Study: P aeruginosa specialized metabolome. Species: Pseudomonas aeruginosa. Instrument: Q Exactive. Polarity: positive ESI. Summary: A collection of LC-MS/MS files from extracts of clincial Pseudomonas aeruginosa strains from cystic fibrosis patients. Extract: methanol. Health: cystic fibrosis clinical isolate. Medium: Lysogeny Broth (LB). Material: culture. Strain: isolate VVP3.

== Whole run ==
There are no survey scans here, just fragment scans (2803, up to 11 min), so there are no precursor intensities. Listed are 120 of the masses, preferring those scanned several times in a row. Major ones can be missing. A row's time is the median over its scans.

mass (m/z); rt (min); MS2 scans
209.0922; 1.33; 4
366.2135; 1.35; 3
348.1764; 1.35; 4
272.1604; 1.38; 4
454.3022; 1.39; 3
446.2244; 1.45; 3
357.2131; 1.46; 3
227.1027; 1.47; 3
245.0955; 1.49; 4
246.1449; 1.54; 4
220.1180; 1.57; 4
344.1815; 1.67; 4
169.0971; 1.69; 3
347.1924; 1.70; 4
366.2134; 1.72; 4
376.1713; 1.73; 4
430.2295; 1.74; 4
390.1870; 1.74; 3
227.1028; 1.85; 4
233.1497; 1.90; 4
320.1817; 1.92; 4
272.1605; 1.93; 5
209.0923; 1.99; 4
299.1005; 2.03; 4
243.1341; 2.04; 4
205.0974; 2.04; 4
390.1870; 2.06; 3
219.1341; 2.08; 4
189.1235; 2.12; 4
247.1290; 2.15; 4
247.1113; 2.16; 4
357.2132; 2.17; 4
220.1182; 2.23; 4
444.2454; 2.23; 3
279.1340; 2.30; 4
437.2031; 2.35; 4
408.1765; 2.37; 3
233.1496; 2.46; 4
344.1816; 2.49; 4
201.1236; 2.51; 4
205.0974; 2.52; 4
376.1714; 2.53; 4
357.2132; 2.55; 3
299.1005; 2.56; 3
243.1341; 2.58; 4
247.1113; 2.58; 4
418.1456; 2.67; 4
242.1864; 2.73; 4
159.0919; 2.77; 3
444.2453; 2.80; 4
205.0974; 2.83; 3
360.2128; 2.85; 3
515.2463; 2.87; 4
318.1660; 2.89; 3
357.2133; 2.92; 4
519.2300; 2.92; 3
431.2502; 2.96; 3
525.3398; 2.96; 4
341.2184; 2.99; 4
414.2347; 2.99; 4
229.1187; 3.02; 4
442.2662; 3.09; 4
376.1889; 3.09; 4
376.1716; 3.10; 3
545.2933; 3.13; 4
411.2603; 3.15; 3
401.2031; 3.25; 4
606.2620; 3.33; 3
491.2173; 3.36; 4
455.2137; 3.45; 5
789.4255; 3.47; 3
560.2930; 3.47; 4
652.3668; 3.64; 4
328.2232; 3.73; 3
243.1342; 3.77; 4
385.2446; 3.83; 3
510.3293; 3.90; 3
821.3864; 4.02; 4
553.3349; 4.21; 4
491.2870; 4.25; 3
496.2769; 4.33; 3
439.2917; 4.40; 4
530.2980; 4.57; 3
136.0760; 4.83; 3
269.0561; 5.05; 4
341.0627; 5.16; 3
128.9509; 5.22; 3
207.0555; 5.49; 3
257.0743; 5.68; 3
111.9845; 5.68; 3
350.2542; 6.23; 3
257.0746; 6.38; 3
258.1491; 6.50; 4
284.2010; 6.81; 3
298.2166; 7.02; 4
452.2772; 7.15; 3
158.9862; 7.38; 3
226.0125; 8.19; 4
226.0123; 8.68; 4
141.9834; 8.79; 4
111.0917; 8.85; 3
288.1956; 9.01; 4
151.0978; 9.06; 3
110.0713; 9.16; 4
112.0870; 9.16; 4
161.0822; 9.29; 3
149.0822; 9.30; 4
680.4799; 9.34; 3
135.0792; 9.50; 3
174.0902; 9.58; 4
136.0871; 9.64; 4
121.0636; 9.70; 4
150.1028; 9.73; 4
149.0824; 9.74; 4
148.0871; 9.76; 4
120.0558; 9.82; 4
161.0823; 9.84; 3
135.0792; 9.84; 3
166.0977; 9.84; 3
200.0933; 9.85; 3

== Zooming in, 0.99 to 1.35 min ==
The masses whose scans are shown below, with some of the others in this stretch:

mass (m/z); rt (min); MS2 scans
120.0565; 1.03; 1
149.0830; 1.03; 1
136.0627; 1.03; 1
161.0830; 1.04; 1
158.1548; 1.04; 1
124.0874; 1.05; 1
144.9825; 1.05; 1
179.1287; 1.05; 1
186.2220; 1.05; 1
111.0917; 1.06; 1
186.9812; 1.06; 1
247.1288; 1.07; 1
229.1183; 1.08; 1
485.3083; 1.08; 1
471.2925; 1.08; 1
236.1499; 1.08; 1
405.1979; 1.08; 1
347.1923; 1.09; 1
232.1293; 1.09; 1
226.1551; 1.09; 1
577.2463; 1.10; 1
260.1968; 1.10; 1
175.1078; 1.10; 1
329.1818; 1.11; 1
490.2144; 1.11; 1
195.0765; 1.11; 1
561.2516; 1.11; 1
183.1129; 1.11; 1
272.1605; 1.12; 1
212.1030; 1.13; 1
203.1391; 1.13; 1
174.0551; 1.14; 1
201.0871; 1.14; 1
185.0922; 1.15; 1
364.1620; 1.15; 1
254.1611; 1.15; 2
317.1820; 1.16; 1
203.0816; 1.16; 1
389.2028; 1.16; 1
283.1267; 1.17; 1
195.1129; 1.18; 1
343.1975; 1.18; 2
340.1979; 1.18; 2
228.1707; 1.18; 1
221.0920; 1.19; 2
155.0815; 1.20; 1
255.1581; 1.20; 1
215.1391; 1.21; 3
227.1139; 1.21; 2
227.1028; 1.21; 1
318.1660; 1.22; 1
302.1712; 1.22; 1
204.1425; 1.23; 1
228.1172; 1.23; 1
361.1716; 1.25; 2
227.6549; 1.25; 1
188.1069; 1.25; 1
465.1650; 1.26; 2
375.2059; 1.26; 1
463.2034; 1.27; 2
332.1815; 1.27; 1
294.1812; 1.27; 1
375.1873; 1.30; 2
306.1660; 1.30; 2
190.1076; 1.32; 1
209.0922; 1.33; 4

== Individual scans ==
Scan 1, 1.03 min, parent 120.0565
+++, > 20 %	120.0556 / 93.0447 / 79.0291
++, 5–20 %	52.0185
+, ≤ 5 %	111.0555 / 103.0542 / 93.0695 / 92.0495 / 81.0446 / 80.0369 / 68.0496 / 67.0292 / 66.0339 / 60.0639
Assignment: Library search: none. No formula scored well. Losses from the precursor: HCN to 93.0447. Small ions: 93.0447 C5H5N2+, 79.0291 C4H3N2+, 66.0339 C4H4N+, 52.0185 C3H2N+.

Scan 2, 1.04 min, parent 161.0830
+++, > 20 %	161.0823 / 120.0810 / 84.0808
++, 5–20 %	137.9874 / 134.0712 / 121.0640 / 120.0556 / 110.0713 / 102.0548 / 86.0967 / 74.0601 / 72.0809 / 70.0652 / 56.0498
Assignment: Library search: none. No formula scored well. Losses from the precursor: HCN to 134.0712. Small ions: 134.0712 C7H8N3+, 120.0810 C8H10N+, 120.0556 C6H6N3+, 86.0967 C5H12N+, 84.0808 C5H10N+, 72.0809 C4H10N+, 70.0652 C4H8N+, 56.0498 C3H6N+. Possible markers: 120.0810 (phenylalanine immonium), 86.0967 (leucine or isoleucine immonium), 84.0808 (lysine or pipecolate immonium).

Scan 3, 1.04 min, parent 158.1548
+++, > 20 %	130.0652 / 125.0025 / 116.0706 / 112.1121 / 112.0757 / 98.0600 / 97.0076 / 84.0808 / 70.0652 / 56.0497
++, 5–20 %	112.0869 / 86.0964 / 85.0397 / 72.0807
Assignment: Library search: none. No formula scored well. Losses from the precursor: C2H6O to 112.1121. Small ions: 112.1121 C7H14N+, 86.0964 C5H12N+, 84.0808 C5H10N+, 72.0807 C4H10N+, 70.0652 C4H8N+, 56.0497 C3H6N+. Possible markers: 86.0964 (leucine or isoleucine immonium), 84.0808 (lysine or pipecolate immonium), 70.0652 (proline immonium).

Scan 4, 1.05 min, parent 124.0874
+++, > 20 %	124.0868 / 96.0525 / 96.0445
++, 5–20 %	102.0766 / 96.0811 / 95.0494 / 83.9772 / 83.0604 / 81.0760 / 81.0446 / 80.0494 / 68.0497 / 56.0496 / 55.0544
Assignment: Best ion formula, uncertain: C6H10N3+.

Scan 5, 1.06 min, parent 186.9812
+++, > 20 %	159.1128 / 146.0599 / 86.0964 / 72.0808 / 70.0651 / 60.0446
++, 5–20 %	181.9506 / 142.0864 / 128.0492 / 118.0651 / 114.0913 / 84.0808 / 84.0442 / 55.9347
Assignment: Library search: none. No formula scored well.

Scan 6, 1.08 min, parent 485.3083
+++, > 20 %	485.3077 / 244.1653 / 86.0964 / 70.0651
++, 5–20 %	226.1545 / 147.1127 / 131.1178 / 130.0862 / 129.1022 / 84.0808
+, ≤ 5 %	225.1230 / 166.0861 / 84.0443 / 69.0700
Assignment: Ion C22H41N6O6+, likely [M+H]+ of C22H40N6O6; structure open. Estimated probability 0.99.
Possible structures for C22H40N6O6 [M+H]+ (probability):
- CCC(C)C(N)C(=O)NC(CCC(N)=O)C(=O)N1CCCC1C(=O)NC(CCCCN)C(=O)O (in silico): 17%
- CC(C)CC(N)C(=O)NC(CCC(N)=O)C(=O)N1CCCC1C(=O)NC(CCCCN)C(=O)O (in silico): 3%
- none of these: 80%
Fragment ions:
- 69.0700 = C5H9+
- 70.0651 = C4H8N+
- 84.0443 = C4H6NO+
- 84.0808 = C5H10N+
- 86.0964 = C5H12N+
- 129.1022 = C6H13N2O+
- 130.0862 = C6H12NO2+
- 131.1178 = C6H15N2O+
- 147.1127 = C6H15N2O2+
- 166.0861 = C9H12NO2+
- 225.1230 = C11H17N2O3+
- 226.1545 = C11H20N3O2+
- 244.1653 = C11H22N3O3+
- 485.3077 = C22H41N6O6+ precursor

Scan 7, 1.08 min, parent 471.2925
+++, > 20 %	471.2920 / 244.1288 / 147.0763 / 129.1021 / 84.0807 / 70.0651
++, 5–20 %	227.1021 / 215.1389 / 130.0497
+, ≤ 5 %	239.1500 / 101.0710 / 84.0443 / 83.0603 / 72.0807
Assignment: Ion formula C21H39N6O6+; adduct and structure open. Estimated probability 1.00. Class: Carboxylic acids and derivatives.
Fragment ions:
- 70.0651 = C4H8N+
- 84.0443 = C4H6NO+
- 84.0807 = C5H10N+
- 129.1021 = C6H13N2O+
- 130.0497 = C5H8NO3+
- 147.0763 = C5H11N2O3+
- 215.1389 = C10H19N2O3+
- 227.1021 = C10H15N2O4+
- 239.1500 = C11H19N4O2+
- 244.1288 = C10H18N3O4+
- 471.2920 = C21H39N6O6+ precursor

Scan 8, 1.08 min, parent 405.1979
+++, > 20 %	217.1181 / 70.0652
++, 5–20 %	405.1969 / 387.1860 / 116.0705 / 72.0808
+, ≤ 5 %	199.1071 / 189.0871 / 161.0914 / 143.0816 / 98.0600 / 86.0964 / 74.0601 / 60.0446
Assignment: Ion C16H29N4O8+, likely [M+H]+ of C16H28N4O8; structure open. Estimated probability 1.00. Class: Polypeptides.
Possible structures for C16H28N4O8 [M+H]+ (probability):
- CC(O)C(NC(=O)C1CCCN1C(=O)C(NC(=O)C(N)CO)C(C)O)C(=O)O (in silico): 18%
- none of these: 82%
Fragment ions:
- 60.0446 = C2H6NO+
- 70.0652 = C4H8N+
- 72.0808 = C4H10N+
- 74.0601 = C3H8NO+
- 98.0600 = C5H8NO+
- 116.0705 = C5H10NO2+
- 217.1181 = C9H17N2O4+
- 387.1860 = C16H27N4O7+ loss of H2O
- 405.1969 = C16H29N4O8+ precursor

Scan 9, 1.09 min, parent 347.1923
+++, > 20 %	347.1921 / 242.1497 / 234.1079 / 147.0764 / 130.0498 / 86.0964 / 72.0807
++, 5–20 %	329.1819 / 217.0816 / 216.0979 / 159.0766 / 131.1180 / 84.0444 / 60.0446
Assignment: [M+H]+ of C14H26N4O6; a weak lead is Ile-Gln-Ser, CCC(C)C(N)C(=O)NC(CCC(N)=O)C(=O)NC(CO)C(=O)O or something close to it. Estimated probability 0.51.
Possible structures for C14H26N4O6 [M+H]+ (probability):
- Ile-Gln-Ser, CCC(C)C(N)C(=O)NC(CCC(N)=O)C(=O)NC(CO)C(=O)O: 20%
- Leu-Gln-Ser, CC(C)CC(N)C(=O)NC(CCC(N)=O)C(=O)NC(CO)C(=O)O: 12%
- none of these: 68%
Fragment ions:
- 60.0446 = C2H6NO+
- 72.0807 = C4H10N+
- 84.0444 = C4H6NO+
- 86.0964 = C5H12N+
- 130.0498 = C5H8NO3+
- 131.1180 = C6H15N2O+
- 147.0764 = C5H11N2O3+
- 159.0766 = C6H11N2O3+
- 216.0979 = C8H14N3O4+
- 217.0816 = C8H13N2O5+
- 234.1079 = C8H16N3O5+
- 242.1497 = C11H20N3O3+
- 329.1819 = C14H25N4O5+ loss of H2O
- 347.1921 = C14H27N4O6+ precursor

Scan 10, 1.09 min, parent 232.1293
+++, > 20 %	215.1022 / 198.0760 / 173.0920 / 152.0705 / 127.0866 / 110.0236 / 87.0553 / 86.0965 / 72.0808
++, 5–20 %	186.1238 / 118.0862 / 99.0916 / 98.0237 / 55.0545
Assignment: Ion C9H18N3O4+, likely [M+H]+ of C9H17N3O4; structure open. Estimated probability 0.99.
Possible structures for C9H17N3O4 [M+H]+ (probability):
- Asn-Val, CC(C)C(NC(=O)C(N)CC(N)=O)C(=O)O: 32%
- none of these: 68%
Fragment ions:
- 55.0545 = C4H7+
- 72.0808 = C4H10N+
- 86.0965 = C5H12N+
- 87.0553 = C3H7N2O+
- 98.0237 = C4H4NO2+
- 99.0916 = C5H11N2+
- 110.0236 = C5H4NO2+
- 118.0862 = C5H12NO2+
- 127.0866 = C6H11N2O+
- 152.0705 = C8H10NO2+
- 173.0920 = C7H13N2O3+ loss of C2H5NO
- 186.1238 = C8H16N3O2+ loss of CH2O2
- 215.1022 = C9H15N2O4+ loss of NH3

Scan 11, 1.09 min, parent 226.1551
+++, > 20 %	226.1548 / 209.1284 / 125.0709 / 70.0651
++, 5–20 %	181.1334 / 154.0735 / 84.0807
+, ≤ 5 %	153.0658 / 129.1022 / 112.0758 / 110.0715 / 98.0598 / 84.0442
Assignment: Ion C11H20N3O2+, likely [M+H]+ of C11H19N3O2; structure open. Estimated probability 0.83.
Fragment ions:
- 70.0651 = C4H8N+
- 84.0807 = C5H10N+
- 125.0709 = C6H9N2O+
- 181.1334 = C10H17N2O+ loss of CH3NO
- 209.1284 = C11H17N2O2+ loss of NH3
- 226.1548 = C11H20N3O2+ precursor

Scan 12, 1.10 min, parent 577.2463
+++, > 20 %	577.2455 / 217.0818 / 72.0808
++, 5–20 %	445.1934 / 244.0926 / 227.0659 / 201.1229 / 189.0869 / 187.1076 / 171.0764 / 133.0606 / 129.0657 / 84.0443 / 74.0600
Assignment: Ion C22H37N6O12+, likely [M+H]+ of C22H36N6O12; structure open. Estimated probability 0.90. Class: Carboxylic acids and derivatives.
Possible structures for C22H36N6O12 [M+H]+ (probability):
- CC(C)C(NC(=O)C(CC(=O)O)NC(=O)C(N)C(C)O)C(=O)NC(CCC(=O)O)C(=O)NC(CC(N)=O)C(=O)O (in silico): 10%
- none of these: 90%
Fragment ions:
- 72.0808 = C4H10N+
- 74.0600 = C3H8NO+
- 84.0443 = C4H6NO+
- 129.0657 = C5H9N2O2+
- 133.0606 = C4H9N2O3+
- 171.0764 = C7H11N2O3+
- 187.1076 = C8H15N2O3+
- 189.0869 = C7H13N2O4+
- 201.1229 = C9H17N2O3+
- 217.0818 = C8H13N2O5+
- 227.0659 = C9H11N2O5+
- 244.0926 = C9H14N3O5+
- 445.1934 = C18H29N4O9+
- 577.2455 = C22H37N6O12+ precursor

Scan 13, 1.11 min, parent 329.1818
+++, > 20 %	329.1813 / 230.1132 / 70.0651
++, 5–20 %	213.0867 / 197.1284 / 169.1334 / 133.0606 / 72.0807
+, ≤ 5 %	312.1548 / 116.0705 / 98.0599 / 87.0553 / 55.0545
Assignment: Elutes with scan 9, and the two masses fit one molecule, C14H26N4O6, as [M+H]+ there and [M+H-H2O]+ here. That would make the ion C14H25N4O5+.
Fragment ions:
- 70.0651 = C4H8N+
- 72.0807 = C4H10N+
- 133.0606 = C4H9N2O3+
- 169.1334 = C9H17N2O+
- 197.1284 = C10H17N2O2+
- 213.0867 = C9H13N2O4+
- 230.1132 = C9H16N3O4+ loss of C5H9NO
- 329.1813 = C14H25N4O5+ precursor

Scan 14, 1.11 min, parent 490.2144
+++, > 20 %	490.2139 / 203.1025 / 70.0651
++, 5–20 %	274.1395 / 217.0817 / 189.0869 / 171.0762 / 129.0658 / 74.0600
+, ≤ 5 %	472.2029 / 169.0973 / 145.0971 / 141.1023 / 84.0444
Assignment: Ion C19H32N5O10+, likely [M+H]+ of C19H31N5O10; structure open. Estimated probability 0.99.
Fragment ions:
- 70.0651 = C4H8N+
- 74.0600 = C3H8NO+
- 129.0658 = C5H9N2O2+
- 141.1023 = C7H13N2O+
- 171.0762 = C7H11N2O3+
- 189.0869 = C7H13N2O4+
- 203.1025 = C8H15N2O4+
- 217.0817 = C8H13N2O5+
- 274.1395 = C11H20N3O5+
- 490.2139 = C19H32N5O10+ precursor

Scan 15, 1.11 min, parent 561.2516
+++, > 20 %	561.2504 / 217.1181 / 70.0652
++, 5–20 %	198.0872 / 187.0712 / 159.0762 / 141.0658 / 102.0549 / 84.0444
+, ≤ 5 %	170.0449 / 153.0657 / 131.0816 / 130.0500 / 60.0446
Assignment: Ion formula C22H37N6O11+; adduct and structure open. Estimated probability 0.99.
Fragment ions:
- 60.0446 = C2H6NO+
- 70.0652 = C4H8N+
- 84.0444 = C4H6NO+
- 102.0549 = C4H8NO2+
- 130.0500 = C5H8NO3+
- 131.0816 = C5H11N2O2+
- 141.0658 = C6H9N2O2+
- 159.0762 = C6H11N2O3+
- 187.0712 = C7H11N2O4+
- 198.0872 = C8H12N3O3+
- 217.1181 = C9H17N2O4+
- 561.2504 = C22H37N6O11+ precursor

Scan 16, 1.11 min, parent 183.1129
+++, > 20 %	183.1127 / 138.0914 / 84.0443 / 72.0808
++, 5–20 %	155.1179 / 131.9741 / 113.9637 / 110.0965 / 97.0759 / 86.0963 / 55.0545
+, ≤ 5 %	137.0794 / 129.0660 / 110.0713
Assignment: Ion formula C9H15N2O2+; adduct and structure open. Estimated probability 0.97. Class: Carboxylic acids and derivatives. Possibly formed in the source.
Fragment ions:
- 55.0545 = C4H7+
- 72.0808 = C4H10N+
- 84.0443 = C4H6NO+ loss of C5H9NO
- 86.0963 = C5H12N+ loss of C4H3NO2
- 97.0759 = C5H9N2+ loss of C4H6O2
- 110.0965 = C7H12N+ loss of C2H3NO2
- 138.0914 = C8H12NO+ loss of CH3NO
- 155.1179 = C8H15N2O+ loss of CO
- 183.1127 = C9H15N2O2+ precursor

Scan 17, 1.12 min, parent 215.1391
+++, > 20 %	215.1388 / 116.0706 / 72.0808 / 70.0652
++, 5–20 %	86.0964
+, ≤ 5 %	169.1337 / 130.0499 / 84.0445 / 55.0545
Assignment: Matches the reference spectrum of H-Pro-Val-OH. Formula C10H18N2O3, ion [M+H]+, structure CC(C)C(NC(=O)C1CCCN1)C(=O)O.
Fragment ions:
- 55.0545 = C4H7+
- 70.0652 = C4H8N+ pyrrolinium (proline/pyrrolidine immonium)
- 72.0808 = C4H10N+ valine immonium
- 84.0445 = C4H6NO+
- 86.0964 = C5H12N+
- 116.0706 = C5H10NO2+ loss of C5H9NO
- 169.1337 = C9H17N2O+ loss of CH2O2
- 215.1388 = C10H19N2O3+ precursor

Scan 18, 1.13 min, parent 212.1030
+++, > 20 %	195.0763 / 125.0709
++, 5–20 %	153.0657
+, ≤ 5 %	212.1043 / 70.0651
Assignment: Ion C9H14N3O3+, likely [M+H]+ of C9H13N3O3; structure open. Estimated probability 0.97.
Possible structures for C9H13N3O3 [M+H]+ (probability):
- NC(=O)CC1NC(=O)C2CCCN2C1=O (in silico): 12%
- none of these: 88%
Fragment ions:
- 70.0651 = C4H8N+
- 125.0709 = C6H9N2O+ loss of C3H5NO2
- 153.0657 = C7H9N2O2+ loss of C2H5NO
- 195.0763 = C9H11N2O3+ loss of NH3
- 212.1043 = C9H14N3O3+ precursor

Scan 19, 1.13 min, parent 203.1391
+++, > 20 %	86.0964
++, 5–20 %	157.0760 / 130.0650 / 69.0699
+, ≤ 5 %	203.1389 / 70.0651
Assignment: Ion C9H19N2O3+, likely [M+H]+ of C9H18N2O3; structure open. Estimated probability 0.98.
Possible structures for C9H18N2O3 [M+H]+ (probability):
- Ala-Ile, CCC(C)C(NC(=O)C(C)N)C(=O)O: 24%
- Ala-Leu, CC(C)CC(NC(=O)C(C)N)C(=O)O: 4%
- none of these: 72%
Fragment ions:
- 69.0699 = C5H9+
- 86.0964 = C5H12N+
- 203.1389 = C9H19N2O3+ precursor

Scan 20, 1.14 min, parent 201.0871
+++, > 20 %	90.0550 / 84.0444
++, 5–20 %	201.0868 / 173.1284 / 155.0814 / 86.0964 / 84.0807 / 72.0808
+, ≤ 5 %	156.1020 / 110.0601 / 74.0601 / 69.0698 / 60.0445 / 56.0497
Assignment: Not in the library, but it fragments like Pyroglutamylvaline (CC(C)C(NC(=O)C1CCC(=O)N1)C(=O)O) offset by -28.0313 = -C2H4. That gives C8H12N2O4 ([M+H]+). The scaffold is a hypothesis.
Fragment ions:
- 56.0497 = C3H6N+
- 69.0698 = C5H9+
- 72.0808 = C4H10N+
- 84.0444 = C4H6NO+
- 86.0964 = C5H12N+
- 90.0550 = C3H8NO2+
- 110.0601 = C6H8NO+ loss of C2H5NO3
- 155.0814 = C7H11N2O2+ loss of CH2O2
- 201.0868 = C8H13N2O4+ precursor

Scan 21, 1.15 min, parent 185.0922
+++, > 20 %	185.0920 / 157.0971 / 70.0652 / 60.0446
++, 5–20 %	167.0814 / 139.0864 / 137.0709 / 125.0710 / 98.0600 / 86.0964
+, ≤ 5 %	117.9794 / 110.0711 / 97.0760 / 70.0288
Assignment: Ion formula C8H13N2O3+; adduct and structure open. Estimated probability 1.00.
Possible structures for C8H12N2O3 [M+H]+ (probability):
- O=C1NC(CO)C(=O)N2CCCC12: 47%
- none of these: 53%
Fragment ions:
- 60.0446 = C2H6NO+
- 70.0652 = C4H8N+
- 86.0964 = C5H12N+ loss of C3HNO3
- 98.0600 = C5H8NO+ loss of C3H5NO2
- 125.0710 = C6H9N2O+ loss of C2H4O2
- 137.0709 = C7H9N2O+ loss of CH4O2
- 139.0864 = C7H11N2O+ loss of CH2O2
- 157.0971 = C7H13N2O2+ loss of CO
- 167.0814 = C8H11N2O2+ loss of H2O
- 185.0920 = C8H13N2O3+ precursor

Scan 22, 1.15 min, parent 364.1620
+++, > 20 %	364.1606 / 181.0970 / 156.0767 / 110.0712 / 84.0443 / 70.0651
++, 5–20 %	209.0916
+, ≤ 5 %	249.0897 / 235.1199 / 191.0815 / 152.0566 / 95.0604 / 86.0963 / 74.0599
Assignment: Ion C16H22N5O5+, likely [M+H]+ of C16H21N5O5; structure open. Estimated probability 0.92.
Possible structures (probability):
- O=C1CCC(C(=O)N2CCCC2C(=O)NC(Cc2cnc[nH]2)C(=O)O)N1 as [M+H]+ (in silico): 17%
- NC(CCC(=O)O)C(=O)N1CCCC1C(=O)NC(Cc1cnc[nH]1)C(=O)O as [M+H-H2O]+: 8%
- O=C1CCC(C(=O)NC(CC2C=NC=N2)C(=O)N2CCCC2C(=O)O)N1 as [M+H]+: 3%
- none of these: 72%
Fragment ions:
- 70.0651 = C4H8N+
- 84.0443 = C4H6NO+
- 95.0604 = C5H7N2+
- 110.0712 = C5H8N3+
- 152.0566 = C5H6N5O+
- 156.0767 = C6H10N3O2+
- 181.0970 = C9H13N2O2+
- 209.0916 = C10H13N2O3+
- 364.1606 = C16H22N5O5+ precursor

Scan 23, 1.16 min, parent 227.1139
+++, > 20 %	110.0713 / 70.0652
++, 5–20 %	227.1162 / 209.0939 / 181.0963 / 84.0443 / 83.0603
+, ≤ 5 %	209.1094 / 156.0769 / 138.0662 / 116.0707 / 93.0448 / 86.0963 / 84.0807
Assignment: Ion C9H15N4O3+, likely [M+H]+ of C9H14N4O3; structure open. Estimated probability 0.99.
Fragment ions:
- 70.0652 = C4H8N+
- 83.0603 = C4H7N2+
- 84.0443 = C4H6NO+
- 86.0963 = C5H12N+
- 93.0448 = C5H5N2+
- 110.0713 = C5H8N3+
- 227.1162 = C9H15N4O3+ precursor

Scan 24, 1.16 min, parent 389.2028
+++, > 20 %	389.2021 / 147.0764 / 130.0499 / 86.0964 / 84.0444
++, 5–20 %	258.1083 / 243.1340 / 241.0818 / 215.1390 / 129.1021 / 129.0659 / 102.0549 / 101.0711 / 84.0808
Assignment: Ion C16H29N4O7+, likely [M+H]+ of C16H28N4O7; structure open. Estimated probability 0.99.
Possible structures for C16H28N4O7 [M+H]+ (probability):
- Leu-Glu-Gln, CC(C)CC(N)C(=O)NC(CCC(=O)O)C(=O)NC(CCC(N)=O)C(=O)O: 9%
- Ile-Glu-Gln, CCC(C)C(N)C(=O)NC(CCC(=O)O)C(=O)NC(CCC(N)=O)C(=O)O: 6%
- none of these: 85%
Fragment ions:
- 84.0444 = C4H6NO+
- 84.0808 = C5H10N+
- 86.0964 = C5H12N+
- 101.0711 = C4H9N2O+
- 102.0549 = C4H8NO2+
- 129.0659 = C5H9N2O2+
- 129.1021 = C6H13N2O+
- 130.0499 = C5H8NO3+
- 147.0764 = C5H11N2O3+
- 215.1390 = C10H19N2O3+
- 241.0818 = C10H13N2O5+
- 243.1340 = C11H19N2O4+
- 258.1083 = C10H16N3O5+
- 389.2021 = C16H29N4O7+ precursor

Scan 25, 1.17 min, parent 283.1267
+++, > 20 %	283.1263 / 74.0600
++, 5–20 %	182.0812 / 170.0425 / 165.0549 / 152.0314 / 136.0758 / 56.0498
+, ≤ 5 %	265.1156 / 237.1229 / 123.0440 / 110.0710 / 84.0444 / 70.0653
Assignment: Ion formula C11H20N2NaO5+; adduct and structure open. This ion alone may not settle the call. Estimated probability 0.92.
Fragment ions:
- 56.0498 = C3H6N+
- 70.0653 = C4H8N+
- 74.0600 = C3H8NO+
- 84.0444 = C4H6NO+
- 123.0440 = C7H7O2+
- 136.0758 = C8H10NO+
- 152.0314 = C5H7NNaO3+
- 165.0549 = C9H9O3+
- 170.0425 = C5H9NNaO4+
- 182.0812 = C9H12NO3+
- 265.1156 = C11H18N2NaO4+ loss of H2O
- 283.1263 = C11H20N2NaO5+ precursor

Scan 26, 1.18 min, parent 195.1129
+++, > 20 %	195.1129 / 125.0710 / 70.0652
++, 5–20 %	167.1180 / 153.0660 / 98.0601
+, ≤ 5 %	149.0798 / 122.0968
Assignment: Ion formula C10H15N2O2+; adduct and structure open. Estimated probability 1.00. Class: Carboxylic acids and derivatives.
Fragment ions:
- 70.0652 = C4H8N+
- 98.0601 = C5H8NO+ loss of C5H7NO
- 125.0710 = C6H9N2O+ loss of C4H6O
- 153.0660 = C7H9N2O2+ loss of C3H6
- 167.1180 = C9H15N2O+ loss of CO
- 195.1129 = C10H15N2O2+ precursor

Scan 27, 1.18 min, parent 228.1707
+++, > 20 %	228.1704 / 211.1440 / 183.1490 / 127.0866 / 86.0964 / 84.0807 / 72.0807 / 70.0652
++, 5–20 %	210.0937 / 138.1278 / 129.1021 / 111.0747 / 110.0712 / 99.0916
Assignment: Ion C11H22N3O2+, likely [M+H]+ of C11H21N3O2; structure open. Estimated probability 0.80.
Possible structures for C11H21N3O2 [M+H]+ (probability):
- CC(C)CC1NC(=O)C(CCCN)NC1=O (in silico): 10%
- 3-(4-aminobutyl)-6-propan-2-ylpiperazine-2,5-dione, CC(C)C1NC(=O)C(CCCCN)NC1=O (in silico): 4%
- none of these: 86%
Fragment ions:
- 70.0652 = C4H8N+
- 72.0807 = C4H10N+
- 84.0807 = C5H10N+
- 86.0964 = C5H12N+
- 99.0916 = C5H11N2+
- 110.0712 = C5H8N3+
- 127.0866 = C6H11N2O+
- 129.1021 = C6H13N2O+ loss of C5H9NO
- 138.1278 = C9H16N+ loss of C2H6N2O2
- 183.1490 = C10H19N2O+ loss of CH3NO
- 211.1440 = C11H19N2O2+ loss of NH3
- 228.1704 = C11H22N3O2+ precursor

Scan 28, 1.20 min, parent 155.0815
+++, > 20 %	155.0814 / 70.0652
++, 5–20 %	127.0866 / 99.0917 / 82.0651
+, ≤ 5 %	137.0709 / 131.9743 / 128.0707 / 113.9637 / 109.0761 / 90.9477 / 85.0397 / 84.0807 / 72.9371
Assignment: Ion formula C7H11N2O2+; adduct and structure open. Estimated probability 1.00.
Fragment ions:
- 70.0652 = C4H8N+ loss of C3H3NO2
- 82.0651 = C5H8N+ loss of C2H3NO2
- 84.0807 = C5H10N+ loss of C2HNO2
- 85.0397 = C3H5N2O+ loss of C4H6O
- 99.0917 = C5H11N2+ loss of C2O2
- 109.0761 = C6H9N2+ loss of CH2O2
- 127.0866 = C6H11N2O+ loss of CO
- 128.0707 = C6H10NO2+ loss of HCN
- 137.0709 = C7H9N2O+ loss of H2O
- 155.0814 = C7H11N2O2+ precursor

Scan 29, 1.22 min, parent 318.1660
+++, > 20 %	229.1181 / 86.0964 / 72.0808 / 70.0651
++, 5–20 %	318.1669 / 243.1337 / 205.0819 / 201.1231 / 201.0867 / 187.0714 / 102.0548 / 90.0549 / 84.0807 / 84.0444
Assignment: Ion C13H24N3O6+, likely [M+H]+ of C13H23N3O6; structure open. Estimated probability 0.99.
Fragment ions:
- 70.0651 = C4H8N+
- 72.0808 = C4H10N+
- 84.0444 = C4H6NO+
- 84.0807 = C5H10N+
- 86.0964 = C5H12N+
- 90.0549 = C3H8NO2+
- 102.0548 = C4H8NO2+
- 187.0714 = C7H11N2O4+
- 201.0867 = C8H13N2O4+
- 201.1231 = C9H17N2O3+
- 205.0819 = C7H13N2O5+
- 229.1181 = C10H17N2O4+ loss of C3H7NO2
- 243.1337 = C11H19N2O4+ loss of C2H5NO2
- 318.1669 = C13H24N3O6+ precursor

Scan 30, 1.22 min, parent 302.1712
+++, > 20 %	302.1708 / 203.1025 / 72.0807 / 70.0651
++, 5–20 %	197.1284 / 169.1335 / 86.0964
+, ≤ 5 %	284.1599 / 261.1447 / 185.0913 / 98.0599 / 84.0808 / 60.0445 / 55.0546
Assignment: [M+H]+ of C13H23N3O5; a weak lead is Val-Pro-Ser, CC(C)C(N)C(=O)N1CCCC1C(=O)NC(CO)C(=O)O or something close to it. Estimated probability 0.59.
Fragment ions:
- 70.0651 = C4H8N+
- 72.0807 = C4H10N+
- 86.0964 = C5H12N+
- 169.1335 = C9H17N2O+
- 197.1284 = C10H17N2O2+
- 203.1025 = C8H15N2O4+ loss of C5H9NO
- 302.1708 = C13H24N3O5+ precursor

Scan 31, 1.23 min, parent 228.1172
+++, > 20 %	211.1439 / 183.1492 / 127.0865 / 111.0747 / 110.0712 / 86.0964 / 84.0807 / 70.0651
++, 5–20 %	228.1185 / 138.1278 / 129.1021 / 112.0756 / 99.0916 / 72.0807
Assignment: Ion C9H15N4O3+, likely [M+H]+ of C9H14N4O3; structure open. The selected precursor is its M+1 isotope peak. Estimated probability 0.89.

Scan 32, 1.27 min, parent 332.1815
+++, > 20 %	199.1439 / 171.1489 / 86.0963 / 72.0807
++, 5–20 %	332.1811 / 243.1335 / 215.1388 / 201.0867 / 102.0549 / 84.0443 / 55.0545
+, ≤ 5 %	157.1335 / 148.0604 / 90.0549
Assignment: Ion C14H26N3O6+, likely [M+H]+ of C14H25N3O6; structure open. Estimated probability 0.97.
Possible structures for C14H25N3O6 [M+H]+ (probability):
- Val-Val-Asp, CC(C)C(N)C(=O)NC(C(=O)NC(CC(=O)O)C(=O)O)C(C)C: 16%
- none of these: 84%
Fragment ions:
- 55.0545 = C4H7+
- 72.0807 = C4H10N+
- 84.0443 = C4H6NO+
- 86.0963 = C5H12N+
- 90.0549 = C3H8NO2+
- 102.0549 = C4H8NO2+
- 148.0604 = C5H10NO4+
- 157.1335 = C8H17N2O+
- 171.1489 = C9H19N2O+
- 199.1439 = C10H19N2O2+
- 201.0867 = C8H13N2O4+
- 215.1388 = C10H19N2O3+
- 243.1335 = C11H19N2O4+ loss of C3H7NO2
- 332.1811 = C14H26N3O6+ precursor

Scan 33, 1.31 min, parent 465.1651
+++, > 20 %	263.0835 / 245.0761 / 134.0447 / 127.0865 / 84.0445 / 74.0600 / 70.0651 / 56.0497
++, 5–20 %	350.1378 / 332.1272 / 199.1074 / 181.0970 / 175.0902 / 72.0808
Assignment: Ion C17H29N4O9S+, likely [M+H]+ of C17H28N4O9S; structure open. Estimated probability 0.98.
Possible structures for C17H28N4O9S [M+H]+ (probability):
- CSCCC(NC(=O)C(C)N)C(=O)NC(CCC(=O)O)C(=O)NC(CC(=O)O)C(=O)O (in silico): 11%
- none of these: 89%
Fragment ions:
- 56.0497 = C3H6N+
- 70.0651 = C4H8N+
- 72.0808 = C4H10N+
- 74.0600 = C3H8NO+
- 84.0445 = C4H6NO+
- 127.0865 = C6H11N2O+
- 134.0447 = C4H8NO4+
- 175.0902 = C7H15N2OS+
- 181.0970 = C9H13N2O2+
- 199.1074 = C9H15N2O3+
- 245.0761 = C9H13N2O6+
- 263.0835 = C4H15N4O9+
- 332.1272 = C13H22N3O5S+
- 350.1378 = C13H24N3O6S+

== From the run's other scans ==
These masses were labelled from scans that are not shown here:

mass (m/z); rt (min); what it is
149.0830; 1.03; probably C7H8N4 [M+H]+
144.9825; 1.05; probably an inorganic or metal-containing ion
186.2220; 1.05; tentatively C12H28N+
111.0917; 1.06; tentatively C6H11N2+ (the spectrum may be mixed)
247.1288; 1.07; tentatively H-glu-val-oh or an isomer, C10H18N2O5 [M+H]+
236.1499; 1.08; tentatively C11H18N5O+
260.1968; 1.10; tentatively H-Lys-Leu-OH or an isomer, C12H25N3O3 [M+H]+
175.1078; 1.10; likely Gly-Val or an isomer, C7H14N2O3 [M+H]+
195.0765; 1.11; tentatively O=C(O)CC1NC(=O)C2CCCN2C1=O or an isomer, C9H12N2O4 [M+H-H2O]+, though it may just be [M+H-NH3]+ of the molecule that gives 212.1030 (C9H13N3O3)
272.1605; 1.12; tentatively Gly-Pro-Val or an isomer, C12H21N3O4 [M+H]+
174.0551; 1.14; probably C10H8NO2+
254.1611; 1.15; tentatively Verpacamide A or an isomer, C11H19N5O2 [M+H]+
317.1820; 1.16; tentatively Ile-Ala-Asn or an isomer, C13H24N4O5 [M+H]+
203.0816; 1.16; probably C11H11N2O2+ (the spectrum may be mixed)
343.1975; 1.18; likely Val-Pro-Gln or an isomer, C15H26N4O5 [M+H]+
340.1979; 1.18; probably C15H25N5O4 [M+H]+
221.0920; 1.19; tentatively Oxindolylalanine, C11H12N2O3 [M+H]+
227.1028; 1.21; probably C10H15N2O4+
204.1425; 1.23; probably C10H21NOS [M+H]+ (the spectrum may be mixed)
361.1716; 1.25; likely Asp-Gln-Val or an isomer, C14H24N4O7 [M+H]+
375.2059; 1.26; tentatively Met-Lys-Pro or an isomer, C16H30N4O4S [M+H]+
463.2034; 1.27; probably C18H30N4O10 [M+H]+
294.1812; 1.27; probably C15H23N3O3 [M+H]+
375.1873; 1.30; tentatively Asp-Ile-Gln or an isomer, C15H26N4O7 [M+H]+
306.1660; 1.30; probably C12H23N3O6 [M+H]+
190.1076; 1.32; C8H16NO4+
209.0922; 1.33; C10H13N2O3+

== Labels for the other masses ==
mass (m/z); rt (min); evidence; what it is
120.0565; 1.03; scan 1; unlabelled
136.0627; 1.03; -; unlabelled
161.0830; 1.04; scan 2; unlabelled
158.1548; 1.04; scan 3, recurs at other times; unlabelled (perhaps background, or a peak's tail)
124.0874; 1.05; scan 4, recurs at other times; tentatively C6H10N3+ (perhaps background, or a peak's tail)
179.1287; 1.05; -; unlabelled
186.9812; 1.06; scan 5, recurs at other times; unlabelled (perhaps background, or a peak's tail)
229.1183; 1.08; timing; probably [M+H-H2O]+ of the molecule that gives 247.1288 (tentatively H-glu-val-oh or an isomer)
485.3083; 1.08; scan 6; probably C22H40N6O6 [M+H]+
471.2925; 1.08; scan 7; C21H39N6O6+
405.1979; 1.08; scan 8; probably C16H28N4O8 [M+H]+
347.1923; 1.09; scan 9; tentatively Ile-Gln-Ser or an isomer, C14H26N4O6 [M+H]+
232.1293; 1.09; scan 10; probably C9H17N3O4 [M+H]+
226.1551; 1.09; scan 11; probably C11H19N3O2 [M+H]+
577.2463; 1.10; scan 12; probably C22H36N6O12 [M+H]+
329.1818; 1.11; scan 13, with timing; probably [M+H-H2O]+ of the molecule that gives 347.1923 (tentatively Ile-Gln-Ser or an isomer)
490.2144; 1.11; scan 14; probably C19H31N5O10 [M+H]+
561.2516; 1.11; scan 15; C22H37N6O11+
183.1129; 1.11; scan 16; C9H15N2O2+
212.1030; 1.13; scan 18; probably C9H13N3O3 [M+H]+
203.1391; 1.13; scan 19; probably C9H18N2O3 [M+H]+
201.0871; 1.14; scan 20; probably C8H12N2O4 [M+H]+
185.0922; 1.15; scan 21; C8H13N2O3+
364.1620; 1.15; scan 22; probably C16H21N5O5 [M+H]+
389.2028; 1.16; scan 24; probably C16H28N4O7 [M+H]+
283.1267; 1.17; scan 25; probably C11H20N2NaO5+
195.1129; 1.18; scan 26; C10H15N2O2+
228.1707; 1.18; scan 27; probably C11H21N3O2 [M+H]+
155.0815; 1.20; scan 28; C7H11N2O2+
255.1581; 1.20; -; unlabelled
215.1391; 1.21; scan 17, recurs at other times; putatively H-Pro-Val-OH, C10H18N2O3 [M+H]+ (perhaps background, or a peak's tail)
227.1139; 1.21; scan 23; probably C9H14N4O3 [M+H]+
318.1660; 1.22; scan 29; probably C13H23N3O6 [M+H]+
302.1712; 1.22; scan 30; tentatively Val-Pro-Ser or an isomer, C13H23N3O5 [M+H]+
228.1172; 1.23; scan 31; perhaps an isotope peak of C9H15N4O3+
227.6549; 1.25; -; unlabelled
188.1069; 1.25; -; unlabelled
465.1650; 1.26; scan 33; probably C17H28N4O9S [M+H]+
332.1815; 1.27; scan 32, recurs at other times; probably C14H25N3O6 [M+H]+ (perhaps background, or a peak's tail)

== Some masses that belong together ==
- At 1.07 min, 2 masses probably come from one molecule, tentatively H-glu-val-oh or an isomer (C10H18N2O5): 247.1288 [M+H]+ and 229.1183 [M+H-H2O]+.
- At 1.09 min, 2 masses probably come from one molecule, tentatively Ile-Gln-Ser or an isomer (C14H26N4O6): 347.1923 [M+H]+ and 329.1818 [M+H-H2O]+.